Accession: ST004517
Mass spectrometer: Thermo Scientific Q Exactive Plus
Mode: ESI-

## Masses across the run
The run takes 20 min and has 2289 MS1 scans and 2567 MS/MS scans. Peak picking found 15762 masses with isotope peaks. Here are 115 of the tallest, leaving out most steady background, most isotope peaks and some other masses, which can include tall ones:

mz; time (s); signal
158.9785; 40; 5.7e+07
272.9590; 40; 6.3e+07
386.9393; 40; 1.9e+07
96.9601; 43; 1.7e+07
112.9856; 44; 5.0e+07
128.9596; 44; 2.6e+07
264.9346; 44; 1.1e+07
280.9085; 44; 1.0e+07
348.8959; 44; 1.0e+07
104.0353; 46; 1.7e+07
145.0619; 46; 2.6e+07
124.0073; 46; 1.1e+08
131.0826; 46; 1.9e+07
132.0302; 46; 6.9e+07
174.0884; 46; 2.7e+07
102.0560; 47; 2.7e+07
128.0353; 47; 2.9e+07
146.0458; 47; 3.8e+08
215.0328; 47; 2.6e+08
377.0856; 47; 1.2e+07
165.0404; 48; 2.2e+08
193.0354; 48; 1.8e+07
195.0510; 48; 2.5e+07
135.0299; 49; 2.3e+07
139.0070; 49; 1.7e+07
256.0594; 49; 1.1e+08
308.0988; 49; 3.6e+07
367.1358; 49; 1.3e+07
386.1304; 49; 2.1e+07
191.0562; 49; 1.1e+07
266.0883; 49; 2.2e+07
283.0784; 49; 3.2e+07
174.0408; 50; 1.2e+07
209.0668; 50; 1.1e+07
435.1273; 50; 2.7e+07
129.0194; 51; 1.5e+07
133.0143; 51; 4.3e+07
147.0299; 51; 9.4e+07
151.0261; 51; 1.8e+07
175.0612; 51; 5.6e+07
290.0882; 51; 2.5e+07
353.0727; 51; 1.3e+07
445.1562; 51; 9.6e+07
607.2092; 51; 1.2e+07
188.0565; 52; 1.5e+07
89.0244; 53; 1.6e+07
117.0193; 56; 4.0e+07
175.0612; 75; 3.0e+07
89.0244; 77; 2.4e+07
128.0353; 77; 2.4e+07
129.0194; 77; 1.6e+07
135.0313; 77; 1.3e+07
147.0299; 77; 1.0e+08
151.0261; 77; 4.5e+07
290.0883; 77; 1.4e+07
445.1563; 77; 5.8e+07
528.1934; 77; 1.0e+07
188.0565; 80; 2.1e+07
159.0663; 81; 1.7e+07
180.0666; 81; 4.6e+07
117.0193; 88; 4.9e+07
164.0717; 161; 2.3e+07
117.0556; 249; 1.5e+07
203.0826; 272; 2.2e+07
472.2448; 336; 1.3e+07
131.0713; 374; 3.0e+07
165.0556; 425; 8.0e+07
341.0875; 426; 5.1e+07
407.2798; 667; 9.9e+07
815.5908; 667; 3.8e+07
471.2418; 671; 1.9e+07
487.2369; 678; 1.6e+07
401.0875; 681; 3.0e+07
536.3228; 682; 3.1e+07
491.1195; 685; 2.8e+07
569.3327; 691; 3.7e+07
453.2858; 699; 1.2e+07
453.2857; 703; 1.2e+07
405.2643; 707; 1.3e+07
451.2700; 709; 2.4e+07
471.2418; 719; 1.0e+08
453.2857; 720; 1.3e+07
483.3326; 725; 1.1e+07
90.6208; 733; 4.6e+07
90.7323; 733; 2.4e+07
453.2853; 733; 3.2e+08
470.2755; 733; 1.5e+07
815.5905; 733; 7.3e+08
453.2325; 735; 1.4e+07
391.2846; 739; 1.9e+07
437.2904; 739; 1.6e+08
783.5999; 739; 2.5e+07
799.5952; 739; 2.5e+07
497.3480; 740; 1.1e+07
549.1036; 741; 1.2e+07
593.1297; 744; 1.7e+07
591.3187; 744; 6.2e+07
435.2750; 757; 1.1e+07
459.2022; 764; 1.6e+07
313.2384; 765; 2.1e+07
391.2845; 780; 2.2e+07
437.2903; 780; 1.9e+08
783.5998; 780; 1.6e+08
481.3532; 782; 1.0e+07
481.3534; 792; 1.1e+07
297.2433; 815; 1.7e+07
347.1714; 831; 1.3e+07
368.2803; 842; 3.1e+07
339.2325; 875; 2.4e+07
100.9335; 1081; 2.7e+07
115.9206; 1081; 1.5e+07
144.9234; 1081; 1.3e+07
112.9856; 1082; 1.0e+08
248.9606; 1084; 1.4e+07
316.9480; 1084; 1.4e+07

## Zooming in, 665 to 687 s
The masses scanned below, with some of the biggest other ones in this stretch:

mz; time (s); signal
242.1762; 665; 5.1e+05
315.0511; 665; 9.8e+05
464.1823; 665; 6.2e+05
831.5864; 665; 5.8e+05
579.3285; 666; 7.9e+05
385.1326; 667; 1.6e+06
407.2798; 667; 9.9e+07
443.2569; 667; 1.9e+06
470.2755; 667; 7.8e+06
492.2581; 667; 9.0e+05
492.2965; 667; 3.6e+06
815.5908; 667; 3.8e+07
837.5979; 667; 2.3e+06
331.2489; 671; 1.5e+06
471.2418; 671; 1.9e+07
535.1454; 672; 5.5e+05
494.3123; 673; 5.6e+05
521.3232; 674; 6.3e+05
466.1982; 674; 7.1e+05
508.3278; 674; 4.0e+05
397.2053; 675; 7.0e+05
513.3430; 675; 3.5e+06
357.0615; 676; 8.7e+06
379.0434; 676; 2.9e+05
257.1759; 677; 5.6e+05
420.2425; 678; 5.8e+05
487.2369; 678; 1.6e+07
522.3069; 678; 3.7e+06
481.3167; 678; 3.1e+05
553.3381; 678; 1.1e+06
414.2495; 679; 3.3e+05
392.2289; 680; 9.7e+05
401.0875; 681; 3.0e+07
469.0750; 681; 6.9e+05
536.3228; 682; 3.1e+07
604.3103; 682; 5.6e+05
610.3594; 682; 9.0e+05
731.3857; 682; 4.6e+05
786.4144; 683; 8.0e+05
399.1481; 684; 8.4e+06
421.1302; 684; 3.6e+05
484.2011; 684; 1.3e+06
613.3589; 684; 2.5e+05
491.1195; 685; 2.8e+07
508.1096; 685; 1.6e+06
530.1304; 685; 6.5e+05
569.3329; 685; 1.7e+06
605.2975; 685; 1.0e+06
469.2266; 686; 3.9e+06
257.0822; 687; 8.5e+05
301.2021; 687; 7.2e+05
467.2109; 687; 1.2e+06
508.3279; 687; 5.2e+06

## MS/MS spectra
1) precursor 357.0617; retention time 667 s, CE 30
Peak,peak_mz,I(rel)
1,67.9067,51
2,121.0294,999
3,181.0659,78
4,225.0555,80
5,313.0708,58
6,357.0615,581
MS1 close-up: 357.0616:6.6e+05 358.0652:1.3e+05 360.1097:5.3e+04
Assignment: C18H13O8-; most likely C18H14O8 as [M-H]-. No structure assigned. Estimated probability 0.98.
Peaks:
121.0294: C7H5O2-
181.0659: C13H9O-
225.0555: C14H9O3-
313.0708: C17H13O6- loss of CO2
357.0615: precursor

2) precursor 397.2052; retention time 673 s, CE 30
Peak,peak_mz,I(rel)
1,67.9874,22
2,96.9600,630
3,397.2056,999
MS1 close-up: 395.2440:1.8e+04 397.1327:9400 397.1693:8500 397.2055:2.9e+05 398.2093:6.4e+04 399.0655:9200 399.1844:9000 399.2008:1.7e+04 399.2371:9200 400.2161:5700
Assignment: Formula candidates: C21H33O5S- 0.74. If right, neutral C21H34O5S, [M-H]-.

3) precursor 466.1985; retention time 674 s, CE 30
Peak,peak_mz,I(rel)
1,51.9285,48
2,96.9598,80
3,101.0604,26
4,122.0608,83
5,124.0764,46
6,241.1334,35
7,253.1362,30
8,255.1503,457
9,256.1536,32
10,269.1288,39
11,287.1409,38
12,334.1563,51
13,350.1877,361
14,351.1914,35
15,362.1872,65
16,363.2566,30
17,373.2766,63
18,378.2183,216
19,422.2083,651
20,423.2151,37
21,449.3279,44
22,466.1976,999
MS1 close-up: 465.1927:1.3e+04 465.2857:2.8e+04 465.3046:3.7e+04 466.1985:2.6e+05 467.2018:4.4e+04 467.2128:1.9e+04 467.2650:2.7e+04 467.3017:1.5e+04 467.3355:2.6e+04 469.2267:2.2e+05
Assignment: C25H28N3O6-; most likely C25H29N3O6 as [M-H]-. No structure assigned. Estimated probability 0.97.
Peaks:
122.0608: C7H8NO-
124.0764: C7H10NO-
255.1503: C16H19N2O-
269.1288: C16H17N2O2-
334.1563: C20H20N3O2-
350.1877: C21H24N3O2-
362.1872: C22H24N3O2-
378.2183: C23H28N3O2- loss of C2O4
422.2083: C24H28N3O4- loss of CO2
466.1976: precursor

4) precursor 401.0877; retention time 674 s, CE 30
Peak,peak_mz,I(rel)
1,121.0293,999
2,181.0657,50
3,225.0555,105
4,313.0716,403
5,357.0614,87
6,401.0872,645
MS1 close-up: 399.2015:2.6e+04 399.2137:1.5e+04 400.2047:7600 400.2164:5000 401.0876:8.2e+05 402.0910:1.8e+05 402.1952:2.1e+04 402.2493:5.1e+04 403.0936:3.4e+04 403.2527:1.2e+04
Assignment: Best ion formula, uncertain: C20H17O9-. Estimated probability 0.66.
Peaks:
121.0293: C7H5O2-
181.0657: C13H9O-
225.0555: C14H9O3-
313.0716: C17H13O6- loss of C3H4O3
357.0614: C18H13O8- loss of C2H4O
401.0872: precursor
Candidates for C20H18O9 [M-H]-, with the chance of each:
O=C(O)c1ccc(C(=O)OCCOC(=O)c2ccc(C(=O)OCCO)cc2)cc1 (0.34)
O=C(O)c1ccc(C(=O)OCCOCCOC(=O)c2ccc(C(=O)O)cc2)cc1 (0.08)
none of these (0.58)

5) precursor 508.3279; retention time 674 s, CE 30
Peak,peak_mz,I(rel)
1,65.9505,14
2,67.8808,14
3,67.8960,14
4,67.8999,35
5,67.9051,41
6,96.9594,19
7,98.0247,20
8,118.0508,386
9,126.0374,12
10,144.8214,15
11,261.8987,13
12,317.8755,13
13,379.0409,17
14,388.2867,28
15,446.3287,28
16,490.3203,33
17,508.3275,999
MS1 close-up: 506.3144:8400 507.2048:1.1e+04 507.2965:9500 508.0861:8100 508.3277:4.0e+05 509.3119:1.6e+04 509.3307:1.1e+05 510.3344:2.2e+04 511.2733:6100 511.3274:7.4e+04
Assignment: C28H46NO7-; most likely C28H47NO7 as [M-H]-. No structure assigned. Estimated probability 0.92. Likely class: Steroids and steroid derivatives.
Peaks:
98.0247: C4H4NO2-
118.0508: C4H8NO3-
508.3275: precursor
Candidates for C28H47NO7 [M-H]-, with the chance of each:
CC(CCC(=O)NC(CCO)C(=O)O)C1CCC2C3C(O)CC4CC(O)CCC4(C)C3CC(O)C12C (in silico) (0.18)
none of these (0.82)

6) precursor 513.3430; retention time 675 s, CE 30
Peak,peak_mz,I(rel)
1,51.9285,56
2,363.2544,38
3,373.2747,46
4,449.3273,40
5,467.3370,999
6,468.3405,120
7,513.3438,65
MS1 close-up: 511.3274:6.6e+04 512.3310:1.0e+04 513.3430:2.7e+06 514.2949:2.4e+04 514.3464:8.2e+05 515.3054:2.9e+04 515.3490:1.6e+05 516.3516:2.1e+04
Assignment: Composition C28H49O8-; not identified further. Estimated probability 1.00. Likely class: Steroids and steroid derivatives.
Peaks:
449.3273: C27H45O5- loss of CH2O2 + H2O
467.3370: C27H47O6- loss of CH2O2
513.3438: precursor

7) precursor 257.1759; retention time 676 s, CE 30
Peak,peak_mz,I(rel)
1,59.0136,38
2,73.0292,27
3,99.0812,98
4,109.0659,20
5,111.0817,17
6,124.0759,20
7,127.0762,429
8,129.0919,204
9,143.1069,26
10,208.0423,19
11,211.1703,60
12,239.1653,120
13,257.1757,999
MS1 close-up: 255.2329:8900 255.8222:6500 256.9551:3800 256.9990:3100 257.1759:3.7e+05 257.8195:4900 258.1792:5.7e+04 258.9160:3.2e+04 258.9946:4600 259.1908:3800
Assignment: Composition C14H25O4-; not identified further. Estimated probability 1.00. Likely class: Fatty Acyls.
Peaks:
59.0136: C2H3O2-
73.0292: C3H5O2-
99.0812: C6H11O-
109.0659: C7H9O-
111.0817: C7H11O-
127.0762: C7H11O2-
129.0919: C7H13O2-
143.1069: C8H15O2-
211.1703: C13H23O2- loss of CH2O2
239.1653: C14H23O3- loss of H2O
257.1757: precursor

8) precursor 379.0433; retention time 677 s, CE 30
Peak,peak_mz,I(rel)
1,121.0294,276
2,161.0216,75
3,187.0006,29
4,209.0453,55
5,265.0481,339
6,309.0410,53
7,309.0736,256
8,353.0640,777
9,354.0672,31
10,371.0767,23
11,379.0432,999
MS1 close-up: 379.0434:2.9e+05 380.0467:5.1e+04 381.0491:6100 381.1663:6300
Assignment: Appears at about the same time as scan 1, and together they fit one molecule, C18H14O8, as [M-H]- there and [M+Na-2H]- here. The ion is then C18H12NaO8-.

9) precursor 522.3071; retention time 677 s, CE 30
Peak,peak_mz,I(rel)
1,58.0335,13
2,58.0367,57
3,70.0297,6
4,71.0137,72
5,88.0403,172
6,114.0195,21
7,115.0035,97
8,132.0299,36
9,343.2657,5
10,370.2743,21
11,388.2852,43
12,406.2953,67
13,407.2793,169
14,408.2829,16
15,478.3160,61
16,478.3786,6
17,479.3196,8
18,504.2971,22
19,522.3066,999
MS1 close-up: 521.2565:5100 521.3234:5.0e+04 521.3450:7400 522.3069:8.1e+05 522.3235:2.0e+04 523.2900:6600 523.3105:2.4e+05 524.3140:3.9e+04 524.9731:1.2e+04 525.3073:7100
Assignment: Tentative: Asp-CA (C28H45NO8, [M-H]-), CC(CCC(=O)NC(CC(=O)O)C(=O)O)C1CCC2C3C(O)CC4CC(O)CCC4(C)C3CC(O)C12C, or a close isomer. The isomer Asp-bMCA (CC(CCC(=O)NC(CC(=O)O)C(=O)O)C1CCC2C3C(O)C(O)C4CC(O)CCC4(C)C3CCC12C) fits about as well.
Peaks:
88.0403: C3H6NO2-
114.0195: C4H4NO3-
115.0035: C4H3O4-
132.0299: C4H6NO4-
370.2743: C24H36NO2-
388.2852: C24H38NO3-
406.2953: C24H40NO4-
407.2793: C24H39O5-
478.3160: C27H44NO6- loss of CO2
504.2971: C28H42NO7- loss of H2O
522.3066: precursor

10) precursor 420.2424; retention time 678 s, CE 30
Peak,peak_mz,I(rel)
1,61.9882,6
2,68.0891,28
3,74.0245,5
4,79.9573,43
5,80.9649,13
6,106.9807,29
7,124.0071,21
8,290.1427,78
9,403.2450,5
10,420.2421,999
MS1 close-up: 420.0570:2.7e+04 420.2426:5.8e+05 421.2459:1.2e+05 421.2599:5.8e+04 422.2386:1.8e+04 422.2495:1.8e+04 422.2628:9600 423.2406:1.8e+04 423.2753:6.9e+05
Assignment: Tentatively the lipid FA 18:1;O2 amide of taurine (C20H39NO6S, [M-H]-). Estimated probability 0.55.
Peaks:
74.0245: C2H4NO2-
80.9649: HO3S-
106.9807: C2H3O3S-
124.0071: C2H6NO3S-
290.1427: C13H24NO4S-
420.2421: precursor

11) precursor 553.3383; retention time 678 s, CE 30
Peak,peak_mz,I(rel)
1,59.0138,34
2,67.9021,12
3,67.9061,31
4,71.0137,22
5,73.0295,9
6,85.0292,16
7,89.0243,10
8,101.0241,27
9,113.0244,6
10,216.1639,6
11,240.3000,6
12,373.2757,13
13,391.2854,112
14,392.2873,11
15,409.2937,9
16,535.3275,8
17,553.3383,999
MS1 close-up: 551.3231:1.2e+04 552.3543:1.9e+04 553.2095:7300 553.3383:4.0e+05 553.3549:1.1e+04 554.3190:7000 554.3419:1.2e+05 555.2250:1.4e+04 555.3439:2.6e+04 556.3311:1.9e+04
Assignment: [M-H]- of C30H50O9; a weak lead is CC(CCC(=O)O)C1CCC2C3CCC4CC(OC5OC(CO)C(O)C(O)C5O)CCC4(C)C3CC(O)C12C or something close to it. Estimated probability 0.51. Likely class: Steroids and steroid derivatives.
Peaks:
59.0138: C2H3O2-
71.0137: C3H3O2-
73.0295: C3H5O2-
85.0292: C4H5O2-
89.0243: C3H5O3-
101.0241: C4H5O3-
113.0244: C5H5O3-
373.2757: C24H37O3-
391.2854: C24H39O4-
535.3275: C30H47O8- loss of H2O
553.3383: precursor
Candidates for C30H50O9 [M-H]-, with the chance of each:
CC(CCC(=O)O)C1CCC2C3CCC4CC(OC5OC(CO)C(O)C(O)C5O)CCC4(C)C3CC(O)C12C (0.13)
CC(CCC(=O)O)C1CCC2C3CC(OC4OC(CO)C(O)C(O)C4O)C4CC(O)CCC4(C)C3CCC12C (0.13)
chenodeoxycholic acid-3-O-glucoside, CC(CCC(=O)O)C1CCC2C3C(O)CC4CC(OC5OC(CO)C(O)C(O)C5O)CCC4(C)C3CCC12C (0.09)
none of these (0.65)

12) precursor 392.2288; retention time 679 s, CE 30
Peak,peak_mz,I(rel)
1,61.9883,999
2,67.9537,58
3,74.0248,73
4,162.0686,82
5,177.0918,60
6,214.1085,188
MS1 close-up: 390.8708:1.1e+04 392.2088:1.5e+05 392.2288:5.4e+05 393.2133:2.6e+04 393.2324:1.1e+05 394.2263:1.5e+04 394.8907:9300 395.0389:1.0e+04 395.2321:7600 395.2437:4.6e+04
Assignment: Formula only (level 4): ion C18H34NO8-; adduct uncertain.
Peaks:
74.0248: C2H4NO2-
177.0918: C11H13O2-
214.1085: C10H16NO4-

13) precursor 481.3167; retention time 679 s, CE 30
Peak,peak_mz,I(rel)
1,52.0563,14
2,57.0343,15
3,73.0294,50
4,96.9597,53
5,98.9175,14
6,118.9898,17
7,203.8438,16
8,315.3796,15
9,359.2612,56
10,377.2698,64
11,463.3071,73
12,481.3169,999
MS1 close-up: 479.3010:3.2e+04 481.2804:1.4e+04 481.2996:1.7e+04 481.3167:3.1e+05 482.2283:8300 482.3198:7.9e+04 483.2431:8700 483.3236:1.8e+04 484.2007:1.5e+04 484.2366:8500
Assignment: Best ion formula, uncertain: C27H45O7-. Estimated probability 0.78.
Peaks:
57.0343: C3H5O-
73.0294: C3H5O2-
377.2698: C23H37O4-
463.3071: C27H43O6- loss of H2O
481.3169: precursor

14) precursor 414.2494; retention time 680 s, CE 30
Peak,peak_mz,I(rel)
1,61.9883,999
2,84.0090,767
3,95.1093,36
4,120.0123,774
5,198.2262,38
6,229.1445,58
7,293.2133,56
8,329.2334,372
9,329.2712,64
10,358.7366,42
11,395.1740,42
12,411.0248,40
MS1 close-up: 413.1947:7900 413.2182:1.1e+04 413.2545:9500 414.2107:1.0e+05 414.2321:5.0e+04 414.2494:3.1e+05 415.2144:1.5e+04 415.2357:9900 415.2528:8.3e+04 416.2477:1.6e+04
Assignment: Best ion formula, uncertain: C21H36NO7-. Estimated probability 0.53.
Peaks:
84.0090: C3H2NO2-
229.1445: C12H21O4-
329.2334: C18H33O5- loss of C3H3NO2

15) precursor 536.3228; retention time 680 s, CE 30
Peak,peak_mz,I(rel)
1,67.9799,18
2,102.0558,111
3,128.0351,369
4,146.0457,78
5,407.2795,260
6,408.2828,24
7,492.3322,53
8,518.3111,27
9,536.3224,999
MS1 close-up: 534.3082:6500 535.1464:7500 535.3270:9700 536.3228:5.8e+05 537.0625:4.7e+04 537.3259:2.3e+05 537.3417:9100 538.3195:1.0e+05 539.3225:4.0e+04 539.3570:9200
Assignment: Level 2: Glu-CA | C29H47NO8 | [M-H]- | CC(CCC(=O)NC(CCC(=O)O)C(=O)O)C1CCC2C3C(O)CC4CC(O)CCC4(C)C3CC(O)C12C Ambiguous: Glu-aMCA (CC(CCC(=O)NC(CCC(=O)O)C(=O)O)C1CCC2C3C(O)C(O)C4CC(O)CCC4(C)C3CCC12C) fits too.
Peaks:
102.0558: C4H8NO2-
128.0351: C5H6NO3-
146.0457: C5H8NO4-
407.2795: C24H39O5-
492.3322: C28H46NO6- loss of CO2
518.3111: C29H44NO7- loss of H2O
536.3224: precursor

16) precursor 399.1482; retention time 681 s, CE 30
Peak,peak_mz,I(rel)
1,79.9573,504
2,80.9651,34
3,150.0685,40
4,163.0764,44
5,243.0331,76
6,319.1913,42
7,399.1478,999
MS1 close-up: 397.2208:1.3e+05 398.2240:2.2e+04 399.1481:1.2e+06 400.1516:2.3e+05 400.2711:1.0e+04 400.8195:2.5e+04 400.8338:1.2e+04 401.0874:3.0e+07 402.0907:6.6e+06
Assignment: C19H27O7S-; most likely C19H28O7S as [M-H]-. No structure assigned. Estimated probability 0.98.
Peaks:
80.9651: HO3S-
163.0764: C10H11O2-
243.0331: C10H11O5S-
319.1913: C19H27O4- loss of SO3
399.1478: precursor
Candidates for C19H28O7S [M-H]-, with the chance of each:
Cc1c(C)c2c(c(C)c1OS(=O)(=O)O)CCC(C)(CCCC(C)C(=O)O)O2 (in silico) (0.23)
none of these (0.77)

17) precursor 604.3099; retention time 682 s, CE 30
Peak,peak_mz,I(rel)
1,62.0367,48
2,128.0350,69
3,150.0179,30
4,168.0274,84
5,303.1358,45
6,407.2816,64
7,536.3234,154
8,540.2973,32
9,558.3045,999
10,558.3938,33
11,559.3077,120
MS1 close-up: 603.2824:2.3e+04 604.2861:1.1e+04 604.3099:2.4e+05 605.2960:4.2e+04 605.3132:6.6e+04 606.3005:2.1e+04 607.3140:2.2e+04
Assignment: Elutes with scan 15, and the two masses fit one molecule, C29H47NO8, as [M-H]- there and [M-H+HCOONa]- here. That would make the ion C30H47NNaO10-.
Peaks:
128.0350: C5H6NO3-
168.0274: C5H7NNaO4-
536.3234: C29H46NO8- loss of CHNaO2
558.3045: C29H45NNaO8- loss of CH2O2

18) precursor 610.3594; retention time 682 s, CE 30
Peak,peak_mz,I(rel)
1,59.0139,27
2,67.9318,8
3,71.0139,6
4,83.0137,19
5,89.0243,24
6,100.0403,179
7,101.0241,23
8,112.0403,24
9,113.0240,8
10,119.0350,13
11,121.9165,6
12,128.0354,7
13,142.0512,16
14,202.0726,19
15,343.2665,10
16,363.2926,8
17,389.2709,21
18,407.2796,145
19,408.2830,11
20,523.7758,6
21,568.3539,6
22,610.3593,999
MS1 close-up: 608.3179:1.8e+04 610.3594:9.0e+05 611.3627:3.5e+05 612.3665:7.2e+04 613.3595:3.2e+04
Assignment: C32H52NO10-; most likely C32H53NO10 as [M-H]-. No structure assigned. Estimated probability 0.96.
Peaks:
59.0139: C2H3O2-
83.0137: C4H3O2-
89.0243: C3H5O3-
100.0403: C4H6NO2-
101.0241: C4H5O3-
112.0403: C5H6NO2-
113.0240: C5H5O3-
119.0350: C4H7O4-
142.0512: C6H8NO3-
202.0726: C8H12NO5-
407.2796: C24H39O5-
610.3593: precursor
Candidates for C32H53NO10 [M-H]-, with the chance of each:
CC(=O)NC1C(OC2CCC3(C)C(C2)CC(O)C2C3CC(O)C3(C)C(C(C)CCC(=O)O)CCC23)OC(CO)C(O)C1O (0.24)
CC(=O)NC1C(OC2CCC3(C)C(C2)C(O)C(O)C2C4CCC(C(C)CCC(=O)O)C4(C)CCC23)OC(CO)C(O)C1O (0.13)
none of these (0.63)

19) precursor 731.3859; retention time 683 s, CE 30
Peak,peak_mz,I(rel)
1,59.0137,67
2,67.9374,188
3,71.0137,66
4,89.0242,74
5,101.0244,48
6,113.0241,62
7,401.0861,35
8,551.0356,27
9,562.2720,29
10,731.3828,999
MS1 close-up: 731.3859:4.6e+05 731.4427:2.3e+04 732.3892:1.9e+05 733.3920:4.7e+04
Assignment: Best ion formula, uncertain: C36H59O15-. This scan alone may not settle the call. Estimated probability 0.78.
Peaks:
59.0137: C2H3O2-
71.0137: C3H3O2-
89.0242: C3H5O3-
101.0244: C4H5O3-
113.0241: C5H5O3-
731.3828: precursor

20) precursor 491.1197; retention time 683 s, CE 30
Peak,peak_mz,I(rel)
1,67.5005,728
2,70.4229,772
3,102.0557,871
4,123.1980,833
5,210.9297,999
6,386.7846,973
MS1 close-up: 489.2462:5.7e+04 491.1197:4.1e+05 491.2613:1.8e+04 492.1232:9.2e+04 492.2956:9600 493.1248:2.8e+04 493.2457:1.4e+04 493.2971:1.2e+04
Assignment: Best ion formula, uncertain: C23H23O12-. This scan alone may not settle the call. Some main peaks are unassigned, so the spectrum may be mixed.

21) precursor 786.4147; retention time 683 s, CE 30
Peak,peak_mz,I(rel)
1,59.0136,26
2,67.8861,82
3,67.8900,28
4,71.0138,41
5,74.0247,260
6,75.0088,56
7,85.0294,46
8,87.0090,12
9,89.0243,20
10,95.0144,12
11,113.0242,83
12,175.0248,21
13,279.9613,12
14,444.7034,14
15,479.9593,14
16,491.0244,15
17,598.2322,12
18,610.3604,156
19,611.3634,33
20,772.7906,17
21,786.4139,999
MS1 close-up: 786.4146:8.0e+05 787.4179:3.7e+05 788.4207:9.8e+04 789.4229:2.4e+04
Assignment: No confident match or formula.

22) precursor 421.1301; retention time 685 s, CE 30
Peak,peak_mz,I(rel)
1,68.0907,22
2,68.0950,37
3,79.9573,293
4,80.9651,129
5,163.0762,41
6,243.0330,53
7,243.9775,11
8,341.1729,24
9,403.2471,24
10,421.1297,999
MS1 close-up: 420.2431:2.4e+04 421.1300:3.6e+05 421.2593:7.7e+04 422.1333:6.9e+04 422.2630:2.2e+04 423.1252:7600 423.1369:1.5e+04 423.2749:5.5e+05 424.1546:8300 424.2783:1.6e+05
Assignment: Appears at about the same time as scan 16, and together they fit one molecule, C19H28O7S, as [M-H]- there and [M+Na-2H]- here. So this ion is probably C19H26NaO7S-.
Peaks:
80.9651: HO3S-
163.0762: C10H11O2-
243.0330: C10H11O5S-
341.1729: C19H26NaO4- loss of SO3
421.1297: precursor

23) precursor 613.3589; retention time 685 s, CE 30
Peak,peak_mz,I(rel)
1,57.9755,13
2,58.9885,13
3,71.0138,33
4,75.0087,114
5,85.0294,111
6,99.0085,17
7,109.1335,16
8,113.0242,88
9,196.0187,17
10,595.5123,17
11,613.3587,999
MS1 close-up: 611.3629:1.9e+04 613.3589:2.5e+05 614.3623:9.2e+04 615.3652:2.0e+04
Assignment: C32H53O11-; most likely C32H54O11 as [M-H]-. No structure assigned. Estimated probability 0.86.
Peaks:
71.0138: C3H3O2-
75.0087: C2H3O3-
85.0294: C4H5O2-
99.0085: C4H3O3-
113.0242: C5H5O3-
613.3587: precursor

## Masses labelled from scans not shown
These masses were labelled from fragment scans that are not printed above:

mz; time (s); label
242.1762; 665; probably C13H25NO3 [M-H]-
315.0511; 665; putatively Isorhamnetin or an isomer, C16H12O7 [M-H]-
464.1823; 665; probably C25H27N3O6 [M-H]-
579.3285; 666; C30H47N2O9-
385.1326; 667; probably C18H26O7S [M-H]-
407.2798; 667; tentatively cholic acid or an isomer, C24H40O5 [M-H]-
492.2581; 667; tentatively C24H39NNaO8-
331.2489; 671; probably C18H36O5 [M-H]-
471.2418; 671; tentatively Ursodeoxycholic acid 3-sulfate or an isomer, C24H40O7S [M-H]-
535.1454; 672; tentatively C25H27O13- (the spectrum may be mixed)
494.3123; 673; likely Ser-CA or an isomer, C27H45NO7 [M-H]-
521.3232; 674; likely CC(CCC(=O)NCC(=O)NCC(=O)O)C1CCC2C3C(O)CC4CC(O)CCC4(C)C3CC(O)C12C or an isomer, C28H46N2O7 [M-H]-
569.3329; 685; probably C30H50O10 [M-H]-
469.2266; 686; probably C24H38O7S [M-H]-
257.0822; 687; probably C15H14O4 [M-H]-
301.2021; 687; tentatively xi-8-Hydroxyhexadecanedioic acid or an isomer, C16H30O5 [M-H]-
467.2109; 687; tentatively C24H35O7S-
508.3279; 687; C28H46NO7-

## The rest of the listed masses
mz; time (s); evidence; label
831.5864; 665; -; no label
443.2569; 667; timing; probably [M+Cl]- of the molecule that gives 407.2798 (tentatively cholic acid or an isomer)
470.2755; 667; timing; probably [M+NO3]- of the molecule that gives 407.2798 (tentatively cholic acid or an isomer)
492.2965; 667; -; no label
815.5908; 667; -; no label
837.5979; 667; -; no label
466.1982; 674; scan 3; probably C25H29N3O6 [M-H]-
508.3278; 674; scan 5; probably C28H47NO7 [M-H]-
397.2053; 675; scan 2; no label
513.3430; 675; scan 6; C28H49O8-
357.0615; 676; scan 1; probably C18H14O8 [M-H]-
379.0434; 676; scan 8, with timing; probably [M+Na-2H]- of the molecule that gives 357.0615 (C18H14O8)
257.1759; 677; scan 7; C14H25O4-
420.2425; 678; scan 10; tentatively FA 18:1;O2 amide of taurine, C20H39NO6S [M-H]-
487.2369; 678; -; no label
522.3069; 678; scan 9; tentatively Asp-CA or an isomer, C28H45NO8 [M-H]-
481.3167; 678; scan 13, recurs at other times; tentatively C27H45O7- (perhaps background, or a peak's tail)
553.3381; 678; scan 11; tentatively CC(CCC(=O)O)C1CCC2C3CCC4CC(OC5OC(CO)C(O)C(O)C5O)CCC4(C)C3CC(O)C12C or an isomer, C30H50O9 [M-H]-
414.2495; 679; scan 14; tentatively C21H36NO7-
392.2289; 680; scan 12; C18H34NO8-
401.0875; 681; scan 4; tentatively C20H17O9-
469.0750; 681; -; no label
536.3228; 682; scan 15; putatively Glu-CA or an isomer, C29H47NO8 [M-H]-
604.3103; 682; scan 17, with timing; probably [M-H+HCOONa]- of the molecule that gives 536.3228 (putatively Glu-CA or an isomer)
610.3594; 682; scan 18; probably C32H53NO10 [M-H]-
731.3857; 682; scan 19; tentatively C36H59O15-
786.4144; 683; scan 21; no label
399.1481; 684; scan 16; probably C19H28O7S [M-H]-
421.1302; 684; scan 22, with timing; probably [M+Na-2H]- of the molecule that gives 399.1481 (C19H28O7S)
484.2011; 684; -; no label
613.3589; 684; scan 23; probably C32H54O11 [M-H]-
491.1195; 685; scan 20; tentatively C23H23O12- (the spectrum may be mixed)
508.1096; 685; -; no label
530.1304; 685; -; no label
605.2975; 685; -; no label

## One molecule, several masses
- At 667 s, 3 masses probably come from one molecule, tentatively cholic acid or an isomer (C24H40O5): 407.2798 [M-H]-, 443.2569 [M+Cl]- and 470.2755 [M+NO3]-.
- At 676 s, 2 masses probably come from one molecule, C18H14O8: 357.0615 [M-H]- and 379.0434 [M+Na-2H]-.
- At 682 s, 2 masses probably come from one molecule, putatively Glu-CA or an isomer (C29H47NO8): 536.3228 [M-H]- and 604.3103 [M-H+HCOONa]-.
- At 684 s, 2 masses probably come from one molecule, C19H28O7S: 399.1481 [M-H]- and 421.1302 [M+Na-2H]-.